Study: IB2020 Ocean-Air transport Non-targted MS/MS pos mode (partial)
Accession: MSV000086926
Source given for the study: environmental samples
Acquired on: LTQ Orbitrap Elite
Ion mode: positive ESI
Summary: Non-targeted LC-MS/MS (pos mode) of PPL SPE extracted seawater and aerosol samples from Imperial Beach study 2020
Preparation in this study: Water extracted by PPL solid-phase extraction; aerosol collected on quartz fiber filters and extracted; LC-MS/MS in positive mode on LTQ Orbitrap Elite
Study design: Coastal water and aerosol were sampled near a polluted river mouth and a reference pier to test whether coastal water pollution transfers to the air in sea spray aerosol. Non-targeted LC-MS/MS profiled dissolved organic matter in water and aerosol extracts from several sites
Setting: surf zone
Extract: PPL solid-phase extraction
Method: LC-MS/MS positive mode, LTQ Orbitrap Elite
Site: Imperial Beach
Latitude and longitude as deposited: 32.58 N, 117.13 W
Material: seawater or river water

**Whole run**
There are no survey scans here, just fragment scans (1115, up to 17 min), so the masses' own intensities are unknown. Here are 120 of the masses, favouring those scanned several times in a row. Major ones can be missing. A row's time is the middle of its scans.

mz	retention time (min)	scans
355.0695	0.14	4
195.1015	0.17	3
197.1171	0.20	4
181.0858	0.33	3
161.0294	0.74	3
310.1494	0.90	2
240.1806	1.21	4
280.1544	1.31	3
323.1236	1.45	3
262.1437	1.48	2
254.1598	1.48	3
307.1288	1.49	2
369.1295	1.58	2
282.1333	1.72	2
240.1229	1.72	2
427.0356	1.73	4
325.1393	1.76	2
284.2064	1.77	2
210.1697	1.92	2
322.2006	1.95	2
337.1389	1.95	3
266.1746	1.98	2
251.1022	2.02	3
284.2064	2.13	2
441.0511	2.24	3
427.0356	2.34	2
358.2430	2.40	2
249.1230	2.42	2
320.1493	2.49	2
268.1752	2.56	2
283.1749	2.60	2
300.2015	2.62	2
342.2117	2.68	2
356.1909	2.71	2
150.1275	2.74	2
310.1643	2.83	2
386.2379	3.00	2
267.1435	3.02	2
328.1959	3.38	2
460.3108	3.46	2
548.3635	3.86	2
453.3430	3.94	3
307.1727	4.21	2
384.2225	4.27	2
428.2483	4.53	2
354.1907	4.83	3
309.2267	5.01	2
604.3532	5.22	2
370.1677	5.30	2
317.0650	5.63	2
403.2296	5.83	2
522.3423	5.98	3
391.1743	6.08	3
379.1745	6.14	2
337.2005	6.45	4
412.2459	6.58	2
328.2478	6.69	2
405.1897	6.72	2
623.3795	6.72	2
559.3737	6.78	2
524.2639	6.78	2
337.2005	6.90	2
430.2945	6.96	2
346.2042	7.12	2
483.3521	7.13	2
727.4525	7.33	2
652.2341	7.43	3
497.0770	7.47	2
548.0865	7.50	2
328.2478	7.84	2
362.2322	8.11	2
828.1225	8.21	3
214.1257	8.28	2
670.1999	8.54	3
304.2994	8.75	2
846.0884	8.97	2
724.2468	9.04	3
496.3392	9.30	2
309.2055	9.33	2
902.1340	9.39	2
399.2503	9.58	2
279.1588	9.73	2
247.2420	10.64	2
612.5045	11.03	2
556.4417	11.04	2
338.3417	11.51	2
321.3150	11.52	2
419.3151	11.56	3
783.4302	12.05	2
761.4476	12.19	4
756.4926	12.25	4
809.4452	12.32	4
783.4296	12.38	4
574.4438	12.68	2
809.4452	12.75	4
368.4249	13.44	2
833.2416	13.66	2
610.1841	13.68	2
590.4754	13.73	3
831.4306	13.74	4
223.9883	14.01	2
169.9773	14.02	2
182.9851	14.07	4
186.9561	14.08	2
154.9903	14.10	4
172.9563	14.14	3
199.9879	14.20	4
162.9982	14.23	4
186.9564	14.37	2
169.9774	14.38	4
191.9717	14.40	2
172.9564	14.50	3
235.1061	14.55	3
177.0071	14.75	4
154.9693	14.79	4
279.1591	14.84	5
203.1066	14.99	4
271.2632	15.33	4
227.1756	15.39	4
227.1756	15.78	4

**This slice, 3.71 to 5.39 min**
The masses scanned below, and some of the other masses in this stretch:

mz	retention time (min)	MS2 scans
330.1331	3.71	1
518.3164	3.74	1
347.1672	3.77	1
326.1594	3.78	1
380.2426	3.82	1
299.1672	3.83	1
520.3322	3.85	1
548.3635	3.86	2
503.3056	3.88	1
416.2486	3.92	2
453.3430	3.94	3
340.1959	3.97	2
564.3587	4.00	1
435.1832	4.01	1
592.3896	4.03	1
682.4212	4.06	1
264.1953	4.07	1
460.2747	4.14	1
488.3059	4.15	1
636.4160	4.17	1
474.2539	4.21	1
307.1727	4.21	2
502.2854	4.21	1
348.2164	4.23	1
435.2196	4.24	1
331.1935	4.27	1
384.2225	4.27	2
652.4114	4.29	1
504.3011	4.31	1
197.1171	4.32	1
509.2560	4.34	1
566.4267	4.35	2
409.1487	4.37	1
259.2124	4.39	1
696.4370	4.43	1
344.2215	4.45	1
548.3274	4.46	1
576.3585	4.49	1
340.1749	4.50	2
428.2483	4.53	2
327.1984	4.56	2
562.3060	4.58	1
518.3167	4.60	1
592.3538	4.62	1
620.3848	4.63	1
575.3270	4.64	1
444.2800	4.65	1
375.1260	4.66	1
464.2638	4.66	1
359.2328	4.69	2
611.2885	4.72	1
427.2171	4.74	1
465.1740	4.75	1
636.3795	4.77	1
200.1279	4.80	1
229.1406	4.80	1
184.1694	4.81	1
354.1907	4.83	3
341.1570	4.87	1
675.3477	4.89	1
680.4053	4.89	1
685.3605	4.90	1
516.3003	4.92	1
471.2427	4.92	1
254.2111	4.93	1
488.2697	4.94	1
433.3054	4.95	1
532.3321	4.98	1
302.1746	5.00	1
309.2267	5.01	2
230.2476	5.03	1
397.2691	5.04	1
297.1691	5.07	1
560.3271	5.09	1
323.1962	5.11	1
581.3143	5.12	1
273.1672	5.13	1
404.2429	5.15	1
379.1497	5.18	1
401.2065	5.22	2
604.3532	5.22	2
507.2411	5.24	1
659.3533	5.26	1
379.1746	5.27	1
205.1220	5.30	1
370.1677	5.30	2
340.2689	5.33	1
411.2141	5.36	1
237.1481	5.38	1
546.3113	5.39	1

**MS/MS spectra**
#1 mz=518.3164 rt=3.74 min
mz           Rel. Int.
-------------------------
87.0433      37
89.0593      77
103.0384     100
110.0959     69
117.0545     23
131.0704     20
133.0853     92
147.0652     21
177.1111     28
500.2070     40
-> The ion is C22H48NO12+. A better scan would help confirm this. Estimated probability 0.97.
Assigned peaks: 87.0433 C4H7O2+ | 89.0593 C4H9O2+ | 103.0384 C4H7O3+ | 117.0545 C5H9O3+ | 131.0704 C6H11O3+ | 133.0853 C6H13O3+ | 147.0652 C6H11O4+ | 177.1111 C8H17O4+

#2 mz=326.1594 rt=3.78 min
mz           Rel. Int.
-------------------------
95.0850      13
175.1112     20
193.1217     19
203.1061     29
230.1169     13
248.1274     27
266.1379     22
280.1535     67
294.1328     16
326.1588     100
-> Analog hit: 3-Pyrrolidineacetic acid, 2-carboxy-4-[(1Z,3E,5R)-5-carboxy-1-methyl-1,3-hexadien-1-yl]-, (2S,3S,4S)- | CC(=CC=CC(C)C(=O)O)C1CNC(C(=O)O)C1CC(=O)O | [M+H]+ | delta +14.0157 | +CH2. Ion C16H24NO6+, neutral C16H23NO6. Treat the relationship as a lead only.
Assigned peaks: 95.0850 C7H11+ | 175.1112 C12H15O+ loss of C4H9NO5 | 193.1217 C12H17O2+ loss of C4H7NO4 | 203.1061 C13H15O2+ loss of C3H9NO4 | 230.1169 C14H16NO2+ | 248.1274 C14H18NO3+ loss of C2H6O3 | 266.1379 C14H20NO4+ loss of C2H4O2 | 280.1535 C15H22NO4+ loss of CH2O2 | 294.1328 C15H20NO5+ loss of CH4O | 326.1588 precursor

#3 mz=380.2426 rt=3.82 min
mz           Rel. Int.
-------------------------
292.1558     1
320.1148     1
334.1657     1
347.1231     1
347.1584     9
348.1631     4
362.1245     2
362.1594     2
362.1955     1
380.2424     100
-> Ion formula probably C21H34NO5+.

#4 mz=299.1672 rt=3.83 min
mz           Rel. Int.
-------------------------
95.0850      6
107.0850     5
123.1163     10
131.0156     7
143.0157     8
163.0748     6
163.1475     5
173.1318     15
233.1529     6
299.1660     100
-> Ion formula probably C16H27O3S+. Estimated probability 0.75.
Assigned peaks: 95.0850 C7H11+ | 107.0850 C8H11+ loss of C8H16O3S | 123.1163 C9H15+ loss of C7H12O3S | 131.0156 C5H7O2S+ loss of C11H20O | 143.0157 C6H7O2S+ loss of C10H20O | 163.0748 C10H11O2+ | 163.1475 C12H19+ loss of C4H8O3S | 173.1318 C13H17+ | 233.1529 C15H21O2+ | 299.1660 precursor

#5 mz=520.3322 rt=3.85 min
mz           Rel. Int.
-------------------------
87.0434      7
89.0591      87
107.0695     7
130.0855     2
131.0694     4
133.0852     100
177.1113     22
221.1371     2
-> C22H46O12, seen as [M+NH4]+. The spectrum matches undecaethylene glycol, OCCOCCOCCOCCOCCOCCOCCOCCOCCOCCOCCO (MSI level 2). Compound class: Organooxygen compounds.
Assigned peaks: 87.0434 C4H7O2+ | 89.0591 C4H9O2+ from *CCOCCO | 131.0694 C6H11O3+ | 133.0852 C6H13O3+ from *CCOCCOCCO | 177.1113 C8H17O4+ from *CCOCCOCCOCCO | 221.1371 C10H21O5+ from *CCOCCOCCOCCOCCO

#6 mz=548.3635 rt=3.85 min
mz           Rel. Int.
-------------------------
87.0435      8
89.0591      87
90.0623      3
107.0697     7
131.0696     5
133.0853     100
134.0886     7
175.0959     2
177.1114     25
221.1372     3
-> C24H54NO12+; most likely C24H50O12 as [M+NH4]+. No structure assigned. Estimated probability 0.95. Likely class: Organooxygen compounds.
Assigned peaks: 87.0435 C4H7O2+ | 89.0591 C4H9O2+ | 107.0697 C4H11O3+ | 131.0696 C6H11O3+ | 133.0853 C6H13O3+ | 177.1114 C8H17O4+
Candidates for C24H50O12 [M+NH4]+, with the chance of each: CCOCCOCCOCCOCCOCCOCCOCCOCCOCCOCCOCCO (in silico) 13% | not listed 87%

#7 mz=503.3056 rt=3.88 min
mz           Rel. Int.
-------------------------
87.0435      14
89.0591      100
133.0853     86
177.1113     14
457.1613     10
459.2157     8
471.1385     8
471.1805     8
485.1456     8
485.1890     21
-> Elutes with scan 5, and together they fit one molecule, C22H46O12, as [M+NH4]+ there and [M+H]+ here. Likely undecaethylene glycol, OCCOCCOCCOCCOCCOCCOCCOCCOCCOCCOCCO (C22H46O12, [M+H]+). Estimated probability 0.83. Likely class: Organooxygen compounds.
Assigned peaks: 87.0435 C4H7O2+ | 89.0591 C4H9O2+ from *CCOCCO | 133.0853 C6H13O3+ from *CCOCCOCCO | 177.1113 C8H17O4+ from *CCOCCOCCOCCO
Candidates for C22H46O12 [M+H]+, with the chance of each: undecaethylene glycol, OCCOCCOCCOCCOCCOCCOCCOCCOCCOCCOCCO 83% | not listed 17%

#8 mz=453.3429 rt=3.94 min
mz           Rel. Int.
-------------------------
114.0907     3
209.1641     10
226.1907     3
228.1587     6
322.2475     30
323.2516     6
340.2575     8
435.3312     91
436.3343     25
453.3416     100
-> [M+H]+ of C24H44N4O4; best candidate, uncertain: O=C1CCCCCNC(=O)CCCCCNC(=O)CCCCCNC(=O)CCCCCN1. Estimated probability 0.65. Likely class: Lactams.
Assigned peaks: 209.1641 C12H21N2O+ | 228.1587 C12H22NO3+ | 322.2475 C18H32N3O2+ loss of C6H13NO2 | 340.2575 C18H34N3O3+ loss of C6H11NO | 435.3312 C24H43N4O3+ loss of H2O | 453.3416 precursor
Candidates for C24H44N4O4 [M+H]+, with the chance of each: O=C1CCCCCNC(=O)CCCCCNC(=O)CCCCCNC(=O)CCCCCN1 65% | not listed 35%

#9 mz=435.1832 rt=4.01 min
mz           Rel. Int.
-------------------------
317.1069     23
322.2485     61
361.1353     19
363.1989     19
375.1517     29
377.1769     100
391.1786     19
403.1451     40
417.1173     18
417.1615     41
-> Ion formula probably C17H32NaO11+. This ion alone may not settle the call.

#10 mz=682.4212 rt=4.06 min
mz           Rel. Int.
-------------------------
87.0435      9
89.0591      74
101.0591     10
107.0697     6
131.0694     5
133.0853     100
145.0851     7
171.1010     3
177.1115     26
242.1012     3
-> C29H64NO16+; most likely C29H60O16 as [M+NH4]+. No structure assigned. Estimated probability 0.79.
Assigned peaks: 87.0435 C4H7O2+ | 89.0591 C4H9O2+ | 101.0591 C5H9O2+ | 107.0697 C4H11O3+ | 131.0694 C6H11O3+ | 133.0853 C6H13O3+ | 145.0851 C7H13O3+ | 177.1115 C8H17O4+
Candidates for C29H60O16 [M+NH4]+, with the chance of each: OCCOCCOCCOCCOCCOCCOCCOCC(O)COCCOCCOCCOCCOCCOCCO (in silico) 9% | COC(O)COCCOCCOCCOCCOCCOCCOCCOCCOCCOCCOCCOCCOCCO 5% | OCCOCCOCCOCCOCCOCCOCC(O)CC(O)COCCOCCOCCOCCOCCOCCO (in silico) 3% | not listed 83%

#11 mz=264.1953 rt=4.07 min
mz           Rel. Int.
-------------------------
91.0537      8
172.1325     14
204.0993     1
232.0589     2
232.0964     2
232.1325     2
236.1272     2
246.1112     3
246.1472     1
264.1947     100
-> Ion formula probably C16H26NO2+. Estimated probability 0.81.
Assigned peaks: 91.0537 C7H7+ loss of C9H19NO2 | 172.1325 C9H18NO2+ loss of C7H8 | 264.1947 precursor

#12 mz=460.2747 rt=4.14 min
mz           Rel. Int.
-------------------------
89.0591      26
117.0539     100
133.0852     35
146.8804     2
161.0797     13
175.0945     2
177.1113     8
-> Likely COC(=O)COCCOCCOCCOCCOCCOCCOCCOCCO (C19H38O11, [M+NH4]+). Estimated probability 0.74. Likely class: Carboxylic acids and derivatives.
Assigned peaks: 89.0591 C4H9O2+ from *CCOCCO | 117.0539 C5H9O3+ | 133.0852 C6H13O3+ from *CCOCCOCCO | 161.0797 C7H13O4+ | 177.1113 C8H17O4+ from *CCOCCOCCOCCO
Candidates for C19H38O11 [M+NH4]+, with the chance of each: COC(=O)COCCOCCOCCOCCOCCOCCOCCOCCO 74% | O=C(O)CCOCCOCCOCCOCCOCCOCCOCCOCCO 5% | not listed 21%

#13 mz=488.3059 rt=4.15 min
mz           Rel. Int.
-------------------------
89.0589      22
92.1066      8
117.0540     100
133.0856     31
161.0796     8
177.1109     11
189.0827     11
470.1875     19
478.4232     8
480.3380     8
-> Ion formula probably C21H46NO11+. Estimated probability 0.73.
Assigned peaks: 89.0589 C4H9O2+ | 117.0540 C5H9O3+ | 133.0856 C6H13O3+ | 161.0796 C7H13O4+ | 177.1109 C8H17O4+

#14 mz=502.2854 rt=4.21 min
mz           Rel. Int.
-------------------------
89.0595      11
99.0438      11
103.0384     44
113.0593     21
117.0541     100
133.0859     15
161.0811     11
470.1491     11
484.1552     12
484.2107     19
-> Ion formula probably C21H44NO12+. Estimated probability 0.81. Likely class: Carboxylic acids and derivatives.
Assigned peaks: 89.0595 C4H9O2+ | 99.0438 C5H7O2+ | 103.0384 C4H7O3+ | 113.0593 C6H9O2+ | 117.0541 C5H9O3+ | 133.0859 C6H13O3+ | 161.0811 C7H13O4+
Candidates for C21H40O12 [M+NH4]+, with the chance of each: COC(=O)COCCOCCOCCOCCOCCOCCOCCOCCOC(C)=O 5% | COC(=O)CCOCCOCCOCCOCCOCCOCCOCCOCC(=O)OC 4% | COC(=O)CCOCCOCCOCCOCCOCCOCCOCCOCCC(=O)O 3% | CC(=O)OCCOCCOCCOCCOCCOCCOCCOCCOCCC(=O)O 3% | not listed 85%

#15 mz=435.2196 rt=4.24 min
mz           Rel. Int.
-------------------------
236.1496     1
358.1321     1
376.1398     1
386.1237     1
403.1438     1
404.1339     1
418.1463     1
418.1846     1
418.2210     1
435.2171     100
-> The ion is C18H36NaO10+. This ion alone may not settle the call.

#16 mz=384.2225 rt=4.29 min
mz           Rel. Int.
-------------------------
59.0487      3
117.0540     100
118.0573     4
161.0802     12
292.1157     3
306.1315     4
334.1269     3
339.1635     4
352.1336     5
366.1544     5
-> C16H34NO9+; most likely C16H30O9 as [M+NH4]+. No structure assigned. A better scan would help confirm this. Estimated probability 0.72.
Assigned peaks: 117.0540 C5H9O3+ | 161.0802 C7H13O4+ | 339.1635 C14H27O9+ loss of C2H7N
Candidates for C16H30O9 [M+NH4]+, with the chance of each: CCOC(=O)CCOCCOCCOCCOCCOCC(=O)OC 35% | not listed 65%

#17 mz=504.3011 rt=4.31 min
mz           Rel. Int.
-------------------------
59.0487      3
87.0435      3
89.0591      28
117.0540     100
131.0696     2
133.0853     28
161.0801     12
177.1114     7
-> Likely COC(=O)COCCOCCOCCOCCOCCOCCOCCOCCOCCO (C21H42O12, [M+NH4]+). Estimated probability 0.79. Likely class: Carboxylic acids and derivatives.
Assigned peaks: 89.0591 C4H9O2+ from *CCOCCO | 117.0540 C5H9O3+ | 133.0853 C6H13O3+ from *CCOCCOCCO | 161.0801 C7H13O4+ | 177.1114 C8H17O4+ from *CCOCCOCCOCCO
Candidates for C21H42O12 [M+NH4]+, with the chance of each: COC(=O)COCCOCCOCCOCCOCCOCCOCCOCCOCCO 79% | not listed 21%

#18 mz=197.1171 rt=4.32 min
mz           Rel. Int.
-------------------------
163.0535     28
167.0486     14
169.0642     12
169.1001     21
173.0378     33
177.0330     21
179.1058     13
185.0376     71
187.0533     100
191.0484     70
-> The ion is C11H17O3+. A better scan would help confirm this.

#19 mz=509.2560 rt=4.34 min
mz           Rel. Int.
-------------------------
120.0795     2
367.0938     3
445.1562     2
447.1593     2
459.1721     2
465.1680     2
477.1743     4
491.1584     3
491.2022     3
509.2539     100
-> Appears at about the same time as scan 17, and the two masses fit one molecule, C21H42O12, as [M+NH4]+ there and [M+Na]+ here. Going by this scan only: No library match. No formula scored well.

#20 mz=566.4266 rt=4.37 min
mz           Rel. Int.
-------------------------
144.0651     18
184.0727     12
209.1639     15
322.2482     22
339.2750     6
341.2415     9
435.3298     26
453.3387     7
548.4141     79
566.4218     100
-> C30H56N5O5+; most likely C30H55N5O5 as [M+H]+. No structure assigned. Estimated probability 0.77.
Assigned peaks: 144.0651 C6H10NO3+ | 209.1639 C12H21N2O+ | 322.2482 C18H32N3O2+ | 341.2415 C18H33N2O4+ | 435.3298 C24H43N4O3+ loss of C6H13NO2 | 548.4141 C30H54N5O4+ loss of H2O | 566.4218 precursor
Candidates for C30H55N5O5 [M+H]+, with the chance of each: O=C1CCCCCNC(=O)CCCCCNC(=O)CCCCCNC(=O)CCCCCNC(=O)CCCCCN1 45% | not listed 55%

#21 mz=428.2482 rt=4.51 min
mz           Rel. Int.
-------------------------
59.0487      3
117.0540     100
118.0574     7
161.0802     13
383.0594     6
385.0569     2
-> [M+NH4]+ of C18H34O10; best candidate, uncertain: CCOC(=O)CCOCCOCCOCCOCCOCCOCC(=O)OC. Estimated probability 0.51.
Assigned peaks: 117.0540 C5H9O3+ | 161.0802 C7H13O4+
Candidates for C18H34O10 [M+NH4]+, with the chance of each: CCOC(=O)CCOCCOCCOCCOCCOCCOCC(=O)OC 51% | not listed 49%

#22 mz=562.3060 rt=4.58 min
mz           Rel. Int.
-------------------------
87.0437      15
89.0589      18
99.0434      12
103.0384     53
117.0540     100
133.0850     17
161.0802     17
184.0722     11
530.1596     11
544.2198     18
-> [M+NH4]+ of C23H44O14; best candidate, uncertain: COC(=O)COCCOCCOCCOCCOCCOCCOCCOCCOCCOCC(=O)O. Estimated probability 0.57. Likely class: Carboxylic acids and derivatives.
Assigned peaks: 87.0437 C4H7O2+ | 89.0589 C4H9O2+ | 99.0434 C5H7O2+ | 103.0384 C4H7O3+ | 117.0540 C5H9O3+ | 133.0850 C6H13O3+ | 161.0802 C7H13O4+
Candidates for C23H44O14 [M+NH4]+, with the chance of each: COC(=O)COCCOCCOCCOCCOCCOCCOCCOCCOCCOCC(=O)O 57% | not listed 43%

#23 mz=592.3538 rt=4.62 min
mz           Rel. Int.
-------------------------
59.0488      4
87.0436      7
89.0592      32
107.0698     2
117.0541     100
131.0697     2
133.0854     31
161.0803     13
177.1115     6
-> Likely COC(=O)COCCOCCOCCOCCOCCOCCOCCOCCOCCOCCOCCO (C25H50O14, [M+NH4]+). Estimated probability 0.74.
Assigned peaks: 59.0488 C3H7O+ | 87.0436 C4H7O2+ | 89.0592 C4H9O2+ from *CCOCCO | 117.0541 C5H9O3+ | 133.0854 C6H13O3+ from *CCOCCOCCO | 161.0803 C7H13O4+ | 177.1115 C8H17O4+ from *CCOCCOCCOCCO
Candidates for C25H50O14 [M+NH4]+, with the chance of each: COC(=O)COCCOCCOCCOCCOCCOCCOCCOCCOCCOCCOCCO 74% | not listed 26%

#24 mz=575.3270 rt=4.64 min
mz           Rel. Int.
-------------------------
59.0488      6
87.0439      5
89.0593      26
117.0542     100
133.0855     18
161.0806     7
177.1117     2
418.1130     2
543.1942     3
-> Comes out with scan 23, and the two masses fit one molecule, C25H50O14, as [M+NH4]+ there and [M+H]+ here. [M+H]+ of C25H50O14; best candidate, uncertain: COC(=O)COCCOCCOCCOCCOCCOCCOCCOCCOCCOCCOCCO. Estimated probability 0.67. Likely class: Carboxylic acids and derivatives.
Assigned peaks: 59.0488 C3H7O+ | 87.0439 C4H7O2+ | 89.0593 C4H9O2+ | 117.0542 C5H9O3+ | 133.0855 C6H13O3+ | 161.0806 C7H13O4+
Candidates for C25H50O14 [M+H]+, with the chance of each: COC(=O)COCCOCCOCCOCCOCCOCCOCCOCCOCCOCCOCCO 67% | not listed 33%

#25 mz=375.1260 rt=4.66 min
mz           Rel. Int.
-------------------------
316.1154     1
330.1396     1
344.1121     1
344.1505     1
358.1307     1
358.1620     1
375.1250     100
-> Ion formula probably C14H24NaO10+. This ion alone may not settle the call.

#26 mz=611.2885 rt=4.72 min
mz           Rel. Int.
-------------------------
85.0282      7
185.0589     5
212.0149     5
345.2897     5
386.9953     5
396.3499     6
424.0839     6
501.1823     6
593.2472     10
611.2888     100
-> The ion is C25H48NaO15+. This ion alone may not settle the call.

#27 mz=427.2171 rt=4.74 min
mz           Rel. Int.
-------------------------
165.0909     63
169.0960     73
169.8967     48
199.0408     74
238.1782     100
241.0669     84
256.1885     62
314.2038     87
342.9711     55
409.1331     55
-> Ion formula probably C18H35O11+. A better scan would help confirm this.

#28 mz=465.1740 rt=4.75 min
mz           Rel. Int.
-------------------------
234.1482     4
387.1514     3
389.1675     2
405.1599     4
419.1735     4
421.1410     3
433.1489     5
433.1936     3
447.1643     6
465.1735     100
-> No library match. No formula scored well.

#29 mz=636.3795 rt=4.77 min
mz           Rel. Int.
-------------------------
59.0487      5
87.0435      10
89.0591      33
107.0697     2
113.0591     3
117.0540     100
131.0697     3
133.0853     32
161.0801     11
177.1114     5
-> Likely COC(=O)COCCOCCOCCOCCOCCOCCOCCOCCOCCOCCOCCOCCO (C27H54O15, [M+NH4]+). Estimated probability 0.74. Likely class: Carboxylic acids and derivatives.
Assigned peaks: 59.0487 C3H7O+ | 87.0435 C4H7O2+ | 89.0591 C4H9O2+ from *CCOCCO | 117.0540 C5H9O3+ | 133.0853 C6H13O3+ from *CCOCCOCCO | 161.0801 C7H13O4+ | 177.1114 C8H17O4+ from *CCOCCOCCOCCO
Candidates for C27H54O15 [M+NH4]+, with the chance of each: COC(=O)COCCOCCOCCOCCOCCOCCOCCOCCOCCOCCOCCOCCO 74% | O=C(O)CCOCCOCCOCCOCCOCCOCCOCCOCCOCCOCCOCCOCCO 6% | not listed 20%

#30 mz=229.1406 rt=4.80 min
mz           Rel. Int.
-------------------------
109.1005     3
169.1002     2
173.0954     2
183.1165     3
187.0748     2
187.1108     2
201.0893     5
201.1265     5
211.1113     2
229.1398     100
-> The ion is C10H22NaO4+. This ion alone may not settle the call.

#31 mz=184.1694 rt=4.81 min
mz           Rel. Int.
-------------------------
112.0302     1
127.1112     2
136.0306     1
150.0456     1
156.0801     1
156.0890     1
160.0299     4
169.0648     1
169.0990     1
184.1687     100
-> Ion formula probably C11H22NO+.

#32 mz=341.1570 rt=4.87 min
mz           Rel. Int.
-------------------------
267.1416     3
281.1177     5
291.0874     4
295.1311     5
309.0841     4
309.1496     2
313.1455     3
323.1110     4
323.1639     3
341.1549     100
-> Ion formula probably C15H26NaO7+. This ion alone may not settle the call.

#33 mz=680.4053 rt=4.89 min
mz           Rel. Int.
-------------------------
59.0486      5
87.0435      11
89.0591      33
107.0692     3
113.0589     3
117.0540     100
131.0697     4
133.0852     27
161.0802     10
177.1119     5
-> [M+NH4]+ of C29H58O16; best candidate, uncertain: COC(=O)COCCOCCOCCOCCOCCOCCOCCOCCOCCOCCOCCOCCOCCO. Estimated probability 0.69. Likely class: Carboxylic acids and derivatives.
Assigned peaks: 59.0486 C3H7O+ | 87.0435 C4H7O2+ | 89.0591 C4H9O2+ | 117.0540 C5H9O3+ | 133.0852 C6H13O3+ | 161.0802 C7H13O4+ | 177.1119 C8H17O4+
Candidates for C29H58O16 [M+NH4]+, with the chance of each: COC(=O)COCCOCCOCCOCCOCCOCCOCCOCCOCCOCCOCCOCCOCCO 69% | O=C(O)CCOCCOCCOCCOCCOCCOCCOCCOCCOCCOCCOCCOCCOCCO 3% | not listed 28%

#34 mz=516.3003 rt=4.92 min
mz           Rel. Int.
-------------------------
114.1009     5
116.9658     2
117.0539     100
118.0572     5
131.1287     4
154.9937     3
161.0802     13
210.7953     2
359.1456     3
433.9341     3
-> C22H46NO12+; most likely C22H42O12 as [M+NH4]+. No structure assigned. Estimated probability 0.84. Likely class: Carboxylic acids and derivatives. A better scan would help confirm this.
Assigned peaks: 117.0539 C5H9O3+ | 161.0802 C7H13O4+
Candidates for C22H42O12 [M+NH4]+, with the chance of each: CCOC(=O)CCOCCOCCOCCOCCOCCOCCOCCOCC(=O)OC 42% | not listed 58%

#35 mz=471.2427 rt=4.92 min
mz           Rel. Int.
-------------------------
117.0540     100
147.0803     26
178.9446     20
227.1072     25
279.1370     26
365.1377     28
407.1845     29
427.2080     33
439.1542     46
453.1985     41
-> Ion formula probably C20H39O12+. A better scan would help confirm this.

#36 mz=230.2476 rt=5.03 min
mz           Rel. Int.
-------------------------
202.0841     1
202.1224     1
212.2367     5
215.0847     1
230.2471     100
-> C14H32NO+; most likely C14H31NO as [M+H]+. No structure assigned. Estimated probability 0.85.
Assigned peaks: 212.2367 C14H30N+ loss of H2O | 230.2471 precursor
Candidates for C14H31NO [M+H]+, with the chance of each: 14-aminotetradecan-1-ol, NCCCCCCCCCCCCCCO 28% | 12-(dimethylamino)dodecan-6-ol, CCCCCC(O)CCCCCCN(C)C 8% | not listed 64%

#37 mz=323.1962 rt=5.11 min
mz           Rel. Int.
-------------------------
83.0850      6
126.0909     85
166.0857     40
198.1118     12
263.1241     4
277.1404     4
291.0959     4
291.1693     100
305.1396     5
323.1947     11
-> The ion is C17H27N2O4+. A better scan would help confirm this. Estimated probability 0.94.
Assigned peaks: 83.0850 C6H11+ | 126.0909 C7H12NO+ loss of C10H15NO3 | 166.0857 C9H12NO2+ loss of C8H15NO2 | 198.1118 C10H16NO3+ loss of C7H11NO | 291.1693 C16H23N2O3+ loss of CH4O | 323.1947 precursor

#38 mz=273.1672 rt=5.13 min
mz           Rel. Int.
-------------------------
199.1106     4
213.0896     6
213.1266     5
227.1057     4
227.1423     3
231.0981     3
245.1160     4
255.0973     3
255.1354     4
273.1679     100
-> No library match. No formula scored well.

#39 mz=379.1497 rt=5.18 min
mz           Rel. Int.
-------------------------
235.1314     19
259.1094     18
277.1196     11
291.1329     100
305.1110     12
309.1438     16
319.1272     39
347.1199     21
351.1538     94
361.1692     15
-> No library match. Ranked ion formulas (unconfirmed): C18H23N2O7+, score 0.45. Precursor loses CO to 351.1538, C2H4O2 to 319.1272.

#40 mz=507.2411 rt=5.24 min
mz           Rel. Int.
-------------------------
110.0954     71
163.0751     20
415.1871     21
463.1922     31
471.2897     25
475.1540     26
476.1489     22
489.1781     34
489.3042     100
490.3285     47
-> The ion is C21H40NaO12+. This ion alone may not settle the call.

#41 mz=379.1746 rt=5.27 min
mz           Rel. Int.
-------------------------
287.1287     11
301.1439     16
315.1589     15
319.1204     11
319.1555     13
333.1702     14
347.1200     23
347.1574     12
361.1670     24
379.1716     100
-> The ion is C20H27O7+. A better scan would help confirm this.

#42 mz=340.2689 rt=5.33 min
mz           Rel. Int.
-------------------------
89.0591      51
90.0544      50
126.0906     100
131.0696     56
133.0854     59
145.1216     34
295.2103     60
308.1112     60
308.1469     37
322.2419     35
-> The ion is C16H38NO6+. Estimated probability 0.97. Likely class: Organooxygen compounds. A better scan would help confirm this.
Assigned peaks: 89.0591 C4H9O2+ | 131.0696 C6H11O3+ | 133.0854 C6H13O3+ | 145.1216 C8H17O2+ | 295.2103 C14H31O6+ loss of C2H7N

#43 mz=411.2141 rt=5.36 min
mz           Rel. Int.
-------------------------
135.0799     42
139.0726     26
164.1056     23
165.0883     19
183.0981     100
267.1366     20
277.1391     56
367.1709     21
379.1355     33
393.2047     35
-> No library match. Ranked ion formulas (unconfirmed): C23H32NaO5+, score 0.10. Small ions: 135.0799 C9H11O+.

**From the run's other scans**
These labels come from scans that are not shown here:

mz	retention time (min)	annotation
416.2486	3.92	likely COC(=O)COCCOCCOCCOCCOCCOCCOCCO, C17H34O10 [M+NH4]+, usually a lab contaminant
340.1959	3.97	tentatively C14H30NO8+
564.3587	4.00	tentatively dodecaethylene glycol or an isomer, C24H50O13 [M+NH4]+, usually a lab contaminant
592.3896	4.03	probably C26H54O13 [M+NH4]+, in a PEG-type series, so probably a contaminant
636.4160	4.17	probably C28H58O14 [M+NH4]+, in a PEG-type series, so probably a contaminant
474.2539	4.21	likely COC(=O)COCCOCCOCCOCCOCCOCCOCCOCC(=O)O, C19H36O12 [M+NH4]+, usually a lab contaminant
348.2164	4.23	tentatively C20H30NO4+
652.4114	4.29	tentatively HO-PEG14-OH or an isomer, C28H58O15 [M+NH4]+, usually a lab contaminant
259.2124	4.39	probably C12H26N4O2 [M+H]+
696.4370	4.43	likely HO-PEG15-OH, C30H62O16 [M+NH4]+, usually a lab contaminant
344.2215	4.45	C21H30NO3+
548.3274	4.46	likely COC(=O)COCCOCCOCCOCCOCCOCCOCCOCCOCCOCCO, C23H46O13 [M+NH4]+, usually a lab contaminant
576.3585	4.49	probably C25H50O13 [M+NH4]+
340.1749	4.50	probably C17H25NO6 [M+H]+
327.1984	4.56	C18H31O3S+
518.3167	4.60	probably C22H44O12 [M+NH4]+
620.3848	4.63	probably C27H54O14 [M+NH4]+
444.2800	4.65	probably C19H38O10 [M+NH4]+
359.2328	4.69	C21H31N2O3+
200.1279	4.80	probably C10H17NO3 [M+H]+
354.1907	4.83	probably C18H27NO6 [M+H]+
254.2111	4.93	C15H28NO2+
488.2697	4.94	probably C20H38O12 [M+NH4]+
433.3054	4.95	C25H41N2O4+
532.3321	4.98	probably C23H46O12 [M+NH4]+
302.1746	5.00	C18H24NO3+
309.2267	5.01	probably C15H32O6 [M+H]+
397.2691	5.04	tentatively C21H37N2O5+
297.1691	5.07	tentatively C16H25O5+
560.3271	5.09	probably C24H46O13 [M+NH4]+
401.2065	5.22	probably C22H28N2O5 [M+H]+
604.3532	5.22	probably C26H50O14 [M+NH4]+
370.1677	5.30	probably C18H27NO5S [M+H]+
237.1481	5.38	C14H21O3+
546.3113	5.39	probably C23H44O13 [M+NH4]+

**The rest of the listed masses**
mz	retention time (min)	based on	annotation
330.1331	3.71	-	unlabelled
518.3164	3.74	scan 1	probably C22H48NO12+, in a PEG-type series, so probably a contaminant
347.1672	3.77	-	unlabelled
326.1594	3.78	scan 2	probably C16H23NO6 [M+H]+
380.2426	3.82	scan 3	tentatively C21H34NO5+
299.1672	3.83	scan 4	tentatively C16H27O3S+
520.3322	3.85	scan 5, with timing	probably [M+NH4]+ of the molecule that gives 503.3056 (likely undecaethylene glycol), usually a lab contaminant
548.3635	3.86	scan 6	probably C24H50O12 [M+NH4]+, in a PEG-type series, so probably a contaminant
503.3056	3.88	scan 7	likely undecaethylene glycol, C22H46O12 [M+H]+, usually a lab contaminant
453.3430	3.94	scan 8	tentatively O=C1CCCCCNC(=O)CCCCCNC(=O)CCCCCNC(=O)CCCCCN1, C24H44N4O4 [M+H]+, usually a lab contaminant
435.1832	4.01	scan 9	tentatively C17H32NaO11+
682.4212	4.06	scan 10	probably C29H60O16 [M+NH4]+
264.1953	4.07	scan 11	tentatively C16H26NO2+
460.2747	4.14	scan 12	likely COC(=O)COCCOCCOCCOCCOCCOCCOCCOCCO, C19H38O11 [M+NH4]+, usually a lab contaminant
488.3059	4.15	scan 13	tentatively C21H46NO11+
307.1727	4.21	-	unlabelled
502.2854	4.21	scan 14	tentatively C21H44NO12+
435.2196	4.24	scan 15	probably C18H36NaO10+
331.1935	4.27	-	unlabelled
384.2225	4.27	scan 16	probably C16H30O9 [M+NH4]+
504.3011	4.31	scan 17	likely COC(=O)COCCOCCOCCOCCOCCOCCOCCOCCOCCO, C21H42O12 [M+NH4]+, usually a lab contaminant
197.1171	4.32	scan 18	probably C11H17O3+
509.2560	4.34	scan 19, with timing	probably [M+Na]+ of the molecule that gives 504.3011 (likely COC(=O)COCCOCCOCCOCCOCCOCCOCCOCCOCCO), usually a lab contaminant
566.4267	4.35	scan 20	probably C30H55N5O5 [M+H]+
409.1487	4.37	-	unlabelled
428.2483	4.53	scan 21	tentatively CCOC(=O)CCOCCOCCOCCOCCOCCOCC(=O)OC, C18H34O10 [M+NH4]+, usually a lab contaminant
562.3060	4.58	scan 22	tentatively COC(=O)COCCOCCOCCOCCOCCOCCOCCOCCOCCOCC(=O)O, C23H44O14 [M+NH4]+, usually a lab contaminant
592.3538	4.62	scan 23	likely COC(=O)COCCOCCOCCOCCOCCOCCOCCOCCOCCOCCOCCO, C25H50O14 [M+NH4]+, usually a lab contaminant
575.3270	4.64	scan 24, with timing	probably [M+H]+ of the molecule that gives 592.3538 (likely COC(=O)COCCOCCOCCOCCOCCOCCOCCOCCOCCOCCOCCO), usually a lab contaminant
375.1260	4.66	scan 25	tentatively C14H24NaO10+
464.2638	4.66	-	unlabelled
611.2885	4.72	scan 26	probably C25H48NaO15+
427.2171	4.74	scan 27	tentatively C18H35O11+
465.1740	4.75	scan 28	unlabelled
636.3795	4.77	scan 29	likely COC(=O)COCCOCCOCCOCCOCCOCCOCCOCCOCCOCCOCCOCCO, C27H54O15 [M+NH4]+, usually a lab contaminant
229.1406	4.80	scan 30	probably C10H22NaO4+
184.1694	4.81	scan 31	tentatively C11H22NO+
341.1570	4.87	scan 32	tentatively C15H26NaO7+
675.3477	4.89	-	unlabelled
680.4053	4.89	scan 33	tentatively COC(=O)COCCOCCOCCOCCOCCOCCOCCOCCOCCOCCOCCOCCOCCO, C29H58O16 [M+NH4]+, usually a lab contaminant
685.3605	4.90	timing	probably [M+Na]+ of the molecule that gives 680.4053 (C29H58O16), usually a lab contaminant
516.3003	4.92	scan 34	probably C22H42O12 [M+NH4]+
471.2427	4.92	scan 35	tentatively C20H39O12+
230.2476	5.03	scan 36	probably C14H31NO [M+H]+
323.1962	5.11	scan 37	probably C17H27N2O4+
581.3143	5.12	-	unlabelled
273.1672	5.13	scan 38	unlabelled
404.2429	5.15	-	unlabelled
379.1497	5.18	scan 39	unlabelled
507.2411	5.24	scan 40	probably C21H40NaO12+
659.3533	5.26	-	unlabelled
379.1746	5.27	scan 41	probably C20H27O7+
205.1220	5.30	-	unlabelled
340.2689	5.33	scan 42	probably C16H38NO6+
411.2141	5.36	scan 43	unlabelled

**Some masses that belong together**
- At 3.88 min, 2 masses probably come from one molecule, likely undecaethylene glycol (C22H46O12), usually a lab contaminant: 503.3056 [M+H]+ and 520.3322 [M+NH4]+.
- At 4.31 min, 2 masses probably come from one molecule, likely COC(=O)COCCOCCOCCOCCOCCOCCOCCOCCOCCO (C21H42O12), usually a lab contaminant: 504.3011 [M+NH4]+ and 509.2560 [M+Na]+.
- At 4.62 min, 2 masses probably come from one molecule, likely COC(=O)COCCOCCOCCOCCOCCOCCOCCOCCOCCOCCOCCO (C25H50O14), usually a lab contaminant: 592.3538 [M+NH4]+ and 575.3270 [M+H]+.
- At 4.89 min, 2 masses probably come from one molecule, tentatively COC(=O)COCCOCCOCCOCCOCCOCCOCCOCCOCCOCCOCCOCCOCCO (C29H58O16), usually a lab contaminant: 680.4053 [M+NH4]+ and 685.3605 [M+Na]+.